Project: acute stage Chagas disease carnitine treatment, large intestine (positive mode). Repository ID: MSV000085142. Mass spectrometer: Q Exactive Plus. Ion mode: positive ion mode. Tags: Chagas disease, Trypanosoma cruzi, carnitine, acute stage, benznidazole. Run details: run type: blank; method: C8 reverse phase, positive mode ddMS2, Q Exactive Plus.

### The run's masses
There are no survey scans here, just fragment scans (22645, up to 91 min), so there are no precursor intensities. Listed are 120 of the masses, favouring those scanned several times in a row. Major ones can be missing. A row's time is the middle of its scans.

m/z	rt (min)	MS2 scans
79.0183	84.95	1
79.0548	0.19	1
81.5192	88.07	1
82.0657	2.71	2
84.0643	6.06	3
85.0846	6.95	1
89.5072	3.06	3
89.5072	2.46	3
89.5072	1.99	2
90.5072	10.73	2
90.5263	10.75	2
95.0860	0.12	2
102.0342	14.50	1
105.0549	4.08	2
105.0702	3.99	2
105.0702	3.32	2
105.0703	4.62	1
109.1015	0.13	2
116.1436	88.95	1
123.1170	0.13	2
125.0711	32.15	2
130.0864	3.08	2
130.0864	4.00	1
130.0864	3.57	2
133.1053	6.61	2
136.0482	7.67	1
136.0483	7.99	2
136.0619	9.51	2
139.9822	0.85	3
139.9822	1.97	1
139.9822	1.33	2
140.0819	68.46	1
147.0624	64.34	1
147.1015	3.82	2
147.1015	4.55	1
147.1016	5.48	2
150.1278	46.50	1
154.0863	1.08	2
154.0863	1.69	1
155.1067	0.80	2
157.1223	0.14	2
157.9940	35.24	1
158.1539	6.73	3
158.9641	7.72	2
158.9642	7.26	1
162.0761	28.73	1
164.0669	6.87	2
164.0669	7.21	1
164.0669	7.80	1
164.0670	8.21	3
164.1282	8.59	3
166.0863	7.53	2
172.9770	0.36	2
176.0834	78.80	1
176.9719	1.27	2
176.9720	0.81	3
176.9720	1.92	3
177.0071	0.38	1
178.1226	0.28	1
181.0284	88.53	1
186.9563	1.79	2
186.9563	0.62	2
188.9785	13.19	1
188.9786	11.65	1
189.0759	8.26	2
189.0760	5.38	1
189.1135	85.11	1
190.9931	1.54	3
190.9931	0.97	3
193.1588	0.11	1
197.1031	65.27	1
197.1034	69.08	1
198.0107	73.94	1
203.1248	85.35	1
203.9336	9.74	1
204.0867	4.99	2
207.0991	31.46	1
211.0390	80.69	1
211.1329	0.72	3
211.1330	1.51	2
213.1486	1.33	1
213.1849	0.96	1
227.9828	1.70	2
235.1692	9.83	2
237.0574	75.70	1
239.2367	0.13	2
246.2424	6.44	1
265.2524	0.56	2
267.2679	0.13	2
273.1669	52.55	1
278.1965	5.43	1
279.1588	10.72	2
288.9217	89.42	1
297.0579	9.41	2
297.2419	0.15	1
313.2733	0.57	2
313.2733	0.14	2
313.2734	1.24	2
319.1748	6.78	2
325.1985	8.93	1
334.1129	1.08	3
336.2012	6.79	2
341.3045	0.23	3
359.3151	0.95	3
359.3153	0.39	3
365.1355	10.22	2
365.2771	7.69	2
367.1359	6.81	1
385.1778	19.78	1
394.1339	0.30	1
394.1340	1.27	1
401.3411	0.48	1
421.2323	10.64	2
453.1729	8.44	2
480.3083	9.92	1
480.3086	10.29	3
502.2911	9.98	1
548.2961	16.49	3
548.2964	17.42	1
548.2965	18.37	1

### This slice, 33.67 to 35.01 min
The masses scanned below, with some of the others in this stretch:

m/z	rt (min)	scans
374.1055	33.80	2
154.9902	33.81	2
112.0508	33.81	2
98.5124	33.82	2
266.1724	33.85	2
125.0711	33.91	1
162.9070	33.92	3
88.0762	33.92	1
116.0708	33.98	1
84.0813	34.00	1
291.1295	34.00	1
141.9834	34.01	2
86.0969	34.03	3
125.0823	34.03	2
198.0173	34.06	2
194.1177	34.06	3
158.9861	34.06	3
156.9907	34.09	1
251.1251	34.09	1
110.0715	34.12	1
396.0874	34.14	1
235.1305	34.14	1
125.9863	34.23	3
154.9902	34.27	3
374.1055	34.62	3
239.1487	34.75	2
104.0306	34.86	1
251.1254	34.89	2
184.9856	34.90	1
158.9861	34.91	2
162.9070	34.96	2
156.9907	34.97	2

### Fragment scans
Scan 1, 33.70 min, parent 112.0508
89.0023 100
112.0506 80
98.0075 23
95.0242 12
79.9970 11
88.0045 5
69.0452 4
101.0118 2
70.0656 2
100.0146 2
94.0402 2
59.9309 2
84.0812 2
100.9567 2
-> Tentative composition C4H6N3O+. Much of the strong signal is not assigned to this ion.

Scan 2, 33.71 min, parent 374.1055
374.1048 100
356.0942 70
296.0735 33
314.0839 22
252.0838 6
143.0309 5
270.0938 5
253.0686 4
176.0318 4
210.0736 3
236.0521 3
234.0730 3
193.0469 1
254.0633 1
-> Ion C13H21NNaO10+, likely [M+Na]+ of C13H21NO10; structure open.

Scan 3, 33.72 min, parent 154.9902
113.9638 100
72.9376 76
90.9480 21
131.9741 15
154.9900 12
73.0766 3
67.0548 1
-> Likely inorganic or metal-containing ion.

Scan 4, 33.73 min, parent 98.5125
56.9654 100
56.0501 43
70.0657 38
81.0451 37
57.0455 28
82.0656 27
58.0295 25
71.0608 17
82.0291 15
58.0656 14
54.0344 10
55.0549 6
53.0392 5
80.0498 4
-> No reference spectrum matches. No confident formula.

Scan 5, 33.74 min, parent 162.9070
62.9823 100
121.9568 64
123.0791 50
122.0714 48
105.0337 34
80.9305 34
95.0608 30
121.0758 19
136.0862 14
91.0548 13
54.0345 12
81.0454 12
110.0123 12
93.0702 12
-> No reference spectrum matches. No confident formula.

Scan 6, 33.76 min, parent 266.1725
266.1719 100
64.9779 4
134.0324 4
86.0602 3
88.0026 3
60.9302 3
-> The ion is C13H25NNaO3+. This ion alone may not settle the call.

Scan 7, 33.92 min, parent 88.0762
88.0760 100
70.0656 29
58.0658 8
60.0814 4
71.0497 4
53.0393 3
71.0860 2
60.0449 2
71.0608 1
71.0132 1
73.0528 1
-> Ion C4H10NO+, likely [M+H]+ of C4H9NO; structure open.
Peak assignments: 88.0760 C4H10NO+ (precursor); 71.0497 C4H7O+ (NH3 lost); 70.0656 C4H8N+ (H2O lost); 60.0814 C3H10N+ (CO lost); 60.0449 C2H6NO+ (C2H4 lost); 58.0658 C3H8N+ (CH2O lost); 53.0393 C4H5+ (H2O + NH3 lost)
Possible structures for C4H9NO [M+H]+ (probability): 2-methylazetidin-2-ol, CC1(O)CCN1 0.07; 3-aminobut-3-en-2-ol, C=C(N)C(C)O 0.05; 1-imino-2-methylpropan-2-ol, CC(C)(O)C=N 0.03; something else 0.85

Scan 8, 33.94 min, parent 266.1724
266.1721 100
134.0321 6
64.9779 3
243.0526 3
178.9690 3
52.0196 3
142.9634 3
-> The ion is C13H25NNaO3+. This ion alone may not settle the call.

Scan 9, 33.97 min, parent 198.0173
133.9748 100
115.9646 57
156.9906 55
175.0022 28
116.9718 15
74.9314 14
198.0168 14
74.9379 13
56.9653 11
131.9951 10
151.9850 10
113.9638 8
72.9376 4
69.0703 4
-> Likely inorganic or metal-containing ion.

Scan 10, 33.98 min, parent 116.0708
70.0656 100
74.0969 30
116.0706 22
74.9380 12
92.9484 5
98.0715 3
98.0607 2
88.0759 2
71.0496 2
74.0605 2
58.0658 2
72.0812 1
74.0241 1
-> [M+H]+ of C5H9NO2; probably Proline, O=C(O)C1CCCN1 or a near isomer. Class: Carboxylic acids and derivatives.
Peak assignments: 116.0706 C5H10NO2+ (precursor); 70.0656 C4H8N+ (CH2O2 lost)
Possible structures for C5H9NO2 [M+H]+ (probability): Proline, O=C(O)C1CCCN1 0.40; 2-(prop-1-enylamino)acetic acid, CC=CNCC(=O)O 0.03; something else 0.57

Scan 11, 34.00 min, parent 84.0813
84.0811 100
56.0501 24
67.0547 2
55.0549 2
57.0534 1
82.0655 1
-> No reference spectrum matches. No confident formula. Precursor loses C2H4 to 56.0501. Fragments with one fitting formula: 67.0547 C5H7+.

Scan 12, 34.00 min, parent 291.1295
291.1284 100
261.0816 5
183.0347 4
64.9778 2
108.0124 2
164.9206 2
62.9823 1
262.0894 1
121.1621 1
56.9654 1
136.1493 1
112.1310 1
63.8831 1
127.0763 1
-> Tentative composition C20H20P+. This spectrum alone may not be enough to confirm it.

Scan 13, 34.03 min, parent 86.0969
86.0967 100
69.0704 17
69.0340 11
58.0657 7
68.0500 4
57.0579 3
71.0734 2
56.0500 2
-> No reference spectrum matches. No confident formula. Precursor loses NH3 to 69.0704, C2H4 to 58.0657.

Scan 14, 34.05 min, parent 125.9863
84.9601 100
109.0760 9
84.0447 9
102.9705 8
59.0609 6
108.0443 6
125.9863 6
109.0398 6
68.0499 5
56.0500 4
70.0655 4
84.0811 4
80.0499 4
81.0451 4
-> Likely calcium adduct ion: CaC3H4NO2+.

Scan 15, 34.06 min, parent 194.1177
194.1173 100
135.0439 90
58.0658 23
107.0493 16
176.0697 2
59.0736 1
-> [M]+ of C11H16NO2; best candidate, uncertain: (4-carboxyphenyl)methyl-trimethylazanium, C[N+](C)(C)Cc1ccc(C(=O)O)cc1.
Peak assignments: 194.1173 C11H16NO2+ (precursor); 135.0439 C8H7O2+ (C3H9N lost); 107.0493 C7H7O+ (C4H9NO lost); 58.0658 C3H8N+ (C8H8O2 lost)
Possible structures for C11H16NO2 [M]+ (probability): (4-carboxyphenyl)methyl-trimethylazanium, C[N+](C)(C)Cc1ccc(C(=O)O)cc1 0.58; (3-carboxyphenyl)methyl-trimethylazanium, C[N+](C)(C)Cc1cccc(C(=O)O)c1 0.06; something else 0.36

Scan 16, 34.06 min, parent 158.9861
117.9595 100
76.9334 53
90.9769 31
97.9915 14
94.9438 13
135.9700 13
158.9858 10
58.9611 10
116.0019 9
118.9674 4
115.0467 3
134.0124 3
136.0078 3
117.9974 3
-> Likely inorganic or metal-containing ion. This scan alone may not settle the call.

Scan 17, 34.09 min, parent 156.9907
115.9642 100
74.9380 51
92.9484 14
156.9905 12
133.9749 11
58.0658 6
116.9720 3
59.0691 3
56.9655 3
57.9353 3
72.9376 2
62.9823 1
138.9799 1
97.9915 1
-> Likely inorganic or metal-containing ion.

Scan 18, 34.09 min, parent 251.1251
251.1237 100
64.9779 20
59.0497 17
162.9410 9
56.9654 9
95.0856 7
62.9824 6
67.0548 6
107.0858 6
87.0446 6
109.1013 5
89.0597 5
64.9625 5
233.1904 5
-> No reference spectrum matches. No confident formula. Fragments with one fitting formula: 109.1013 C8H13+, 107.0858 C8H11+, 95.0856 C7H11+, 89.0597 C4H9O2+.

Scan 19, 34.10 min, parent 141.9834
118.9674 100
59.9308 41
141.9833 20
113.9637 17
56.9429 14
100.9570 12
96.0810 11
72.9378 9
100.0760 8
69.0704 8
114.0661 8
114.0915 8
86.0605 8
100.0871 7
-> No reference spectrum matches. No confident formula.

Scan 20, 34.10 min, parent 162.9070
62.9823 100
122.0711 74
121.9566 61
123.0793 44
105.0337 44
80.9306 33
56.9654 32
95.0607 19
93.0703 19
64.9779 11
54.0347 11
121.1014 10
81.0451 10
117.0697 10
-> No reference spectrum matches. No confident formula.

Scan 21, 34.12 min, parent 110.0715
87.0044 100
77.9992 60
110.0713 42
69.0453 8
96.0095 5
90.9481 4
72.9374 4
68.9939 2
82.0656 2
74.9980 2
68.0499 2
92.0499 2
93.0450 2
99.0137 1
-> Ion C5H8N3+, likely [M+H]+ of C5H7N3; structure open. Much of the strong signal is not assigned to this ion.

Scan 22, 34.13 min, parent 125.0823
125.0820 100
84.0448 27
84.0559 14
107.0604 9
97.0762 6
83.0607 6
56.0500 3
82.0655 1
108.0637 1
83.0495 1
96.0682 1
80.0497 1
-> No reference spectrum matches. No confident formula. Fragments with one fitting formula: 97.0762 C5H9N2+, 84.0559 C3H6N3+, 84.0448 C4H6NO+, 83.0607 C4H7N2+.

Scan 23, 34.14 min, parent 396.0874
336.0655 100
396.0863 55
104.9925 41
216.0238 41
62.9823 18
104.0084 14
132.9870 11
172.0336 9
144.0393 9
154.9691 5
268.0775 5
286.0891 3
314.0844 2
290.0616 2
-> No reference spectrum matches. No confident formula. Precursor loses C2H4O2 to 336.0655, C6H12O6 to 216.0238.

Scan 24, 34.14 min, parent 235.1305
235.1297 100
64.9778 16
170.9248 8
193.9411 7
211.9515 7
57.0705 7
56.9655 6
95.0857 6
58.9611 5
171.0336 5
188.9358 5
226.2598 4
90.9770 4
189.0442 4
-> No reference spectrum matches. No confident formula. Fragments with one fitting formula: 95.0857 C7H11+.

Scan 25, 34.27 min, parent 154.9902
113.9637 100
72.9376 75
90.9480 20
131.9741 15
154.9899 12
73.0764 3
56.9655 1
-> Likely inorganic or metal-containing ion.

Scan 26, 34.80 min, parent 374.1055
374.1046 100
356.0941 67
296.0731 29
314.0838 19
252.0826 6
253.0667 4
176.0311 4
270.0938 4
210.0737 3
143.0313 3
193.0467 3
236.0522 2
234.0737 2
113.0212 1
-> Ion C13H21NNaO10+, likely [M+Na]+ of C13H21NO10; structure open.

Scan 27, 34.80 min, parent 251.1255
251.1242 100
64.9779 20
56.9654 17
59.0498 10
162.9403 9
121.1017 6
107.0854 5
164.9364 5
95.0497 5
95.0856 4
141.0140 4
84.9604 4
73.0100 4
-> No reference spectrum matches. No confident formula. Fragments with one fitting formula: 107.0854 C8H11+, 95.0856 C7H11+.

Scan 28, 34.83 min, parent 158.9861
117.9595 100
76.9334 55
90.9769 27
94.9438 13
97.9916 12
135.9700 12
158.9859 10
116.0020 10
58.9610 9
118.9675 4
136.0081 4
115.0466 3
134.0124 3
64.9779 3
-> Likely inorganic or metal-containing ion.

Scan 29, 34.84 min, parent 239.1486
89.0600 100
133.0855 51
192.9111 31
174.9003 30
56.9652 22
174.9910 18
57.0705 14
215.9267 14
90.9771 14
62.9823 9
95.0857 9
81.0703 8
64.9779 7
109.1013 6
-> [M+H]+ of C10H22O6; best candidate, uncertain: pentaethylene glycol, OCCOCCOCCOCCOCCO.
Peak assignments: 133.0855 C6H13O3+ (C4H10O3 lost); 109.1013 C8H13+; 95.0857 C7H11+; 89.0600 C4H9O2+ (C6H14O4 lost); 81.0703 C6H9+; 57.0705 C4H9+ (C6H14O6 lost)
Possible structures for C10H22O6 [M+H]+ (probability): pentaethylene glycol, OCCOCCOCCOCCOCCO 0.63; something else 0.37

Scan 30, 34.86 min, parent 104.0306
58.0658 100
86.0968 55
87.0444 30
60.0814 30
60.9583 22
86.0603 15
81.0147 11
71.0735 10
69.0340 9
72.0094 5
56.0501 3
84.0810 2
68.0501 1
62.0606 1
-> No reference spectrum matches. No confident formula.

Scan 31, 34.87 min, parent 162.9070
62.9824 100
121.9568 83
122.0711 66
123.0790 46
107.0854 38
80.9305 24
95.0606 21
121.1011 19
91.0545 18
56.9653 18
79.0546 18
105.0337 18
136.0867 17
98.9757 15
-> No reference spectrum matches. No confident formula.

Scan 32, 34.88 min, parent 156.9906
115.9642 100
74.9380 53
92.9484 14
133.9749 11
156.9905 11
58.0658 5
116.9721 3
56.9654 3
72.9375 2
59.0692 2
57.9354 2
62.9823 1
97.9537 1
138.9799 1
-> Likely inorganic or metal-containing ion.

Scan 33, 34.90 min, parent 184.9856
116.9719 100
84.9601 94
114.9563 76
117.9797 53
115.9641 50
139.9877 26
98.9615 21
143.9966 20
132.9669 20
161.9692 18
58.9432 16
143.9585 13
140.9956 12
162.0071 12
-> Likely inorganic or metal-containing ion.

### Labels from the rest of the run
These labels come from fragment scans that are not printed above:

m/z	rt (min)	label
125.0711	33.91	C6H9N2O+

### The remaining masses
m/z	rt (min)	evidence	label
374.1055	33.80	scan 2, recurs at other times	probably C13H21NO10 [M+Na]+ (perhaps background, or a peak's tail)
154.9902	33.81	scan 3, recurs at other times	probably an inorganic or metal-containing ion (perhaps background, or a peak's tail)
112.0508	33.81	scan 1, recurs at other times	tentatively C4H6N3O+ (the spectrum may be mixed) (perhaps background, or a peak's tail)
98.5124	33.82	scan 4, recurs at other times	no label (perhaps background, or a peak's tail)
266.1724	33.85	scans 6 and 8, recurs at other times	probably C13H25NNaO3+ (perhaps background, or a peak's tail)
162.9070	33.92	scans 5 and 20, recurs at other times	no label (perhaps background, or a peak's tail)
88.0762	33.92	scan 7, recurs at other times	probably C4H9NO [M+H]+ (perhaps background, or a peak's tail)
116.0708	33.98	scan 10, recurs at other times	likely Proline or an isomer, C5H9NO2 [M+H]+ (perhaps background, or a peak's tail)
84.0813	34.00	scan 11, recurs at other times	no label (perhaps background, or a peak's tail)
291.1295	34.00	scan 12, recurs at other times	tentatively C20H20P+ (perhaps background, or a peak's tail)
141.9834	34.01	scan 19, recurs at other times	no label (perhaps background, or a peak's tail)
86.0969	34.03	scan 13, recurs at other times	no label (perhaps background, or a peak's tail)
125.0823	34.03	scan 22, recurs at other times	no label (perhaps background, or a peak's tail)
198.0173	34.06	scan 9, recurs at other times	probably an inorganic or metal-containing ion (perhaps background, or a peak's tail)
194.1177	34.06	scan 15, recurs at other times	tentatively (4-carboxyphenyl)methyl-trimethylazanium, C11H16NO2 [M]+, usually a lab contaminant (perhaps background, or a peak's tail)
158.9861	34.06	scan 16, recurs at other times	probably an inorganic or metal-containing ion (perhaps background, or a peak's tail)
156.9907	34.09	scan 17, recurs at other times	probably an inorganic or metal-containing ion (perhaps background, or a peak's tail)
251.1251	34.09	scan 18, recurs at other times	no label (perhaps background, or a peak's tail)
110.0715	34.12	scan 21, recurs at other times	probably C5H7N3 [M+H]+ (the spectrum may be mixed) (perhaps background, or a peak's tail)
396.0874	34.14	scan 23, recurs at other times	no label (perhaps background, or a peak's tail)
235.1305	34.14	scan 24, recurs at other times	no label (perhaps background, or a peak's tail)
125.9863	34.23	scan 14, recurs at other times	probably a calcium adduct ion (perhaps background, or a peak's tail)
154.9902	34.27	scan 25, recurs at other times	probably an inorganic or metal-containing ion (perhaps background, or a peak's tail)
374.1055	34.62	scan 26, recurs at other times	probably C13H21NO10 [M+Na]+ (perhaps background, or a peak's tail)
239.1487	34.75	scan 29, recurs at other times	tentatively pentaethylene glycol, C10H22O6 [M+H]+, usually a lab contaminant (perhaps background, or a peak's tail)
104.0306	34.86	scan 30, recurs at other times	no label (perhaps background, or a peak's tail)
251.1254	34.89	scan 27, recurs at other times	no label (perhaps background, or a peak's tail)
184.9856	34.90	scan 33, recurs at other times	probably an inorganic or metal-containing ion (perhaps background, or a peak's tail)
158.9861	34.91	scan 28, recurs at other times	probably an inorganic or metal-containing ion (perhaps background, or a peak's tail)
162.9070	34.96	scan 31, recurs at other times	no label (perhaps background, or a peak's tail)
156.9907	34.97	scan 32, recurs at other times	probably an inorganic or metal-containing ion (perhaps background, or a peak's tail)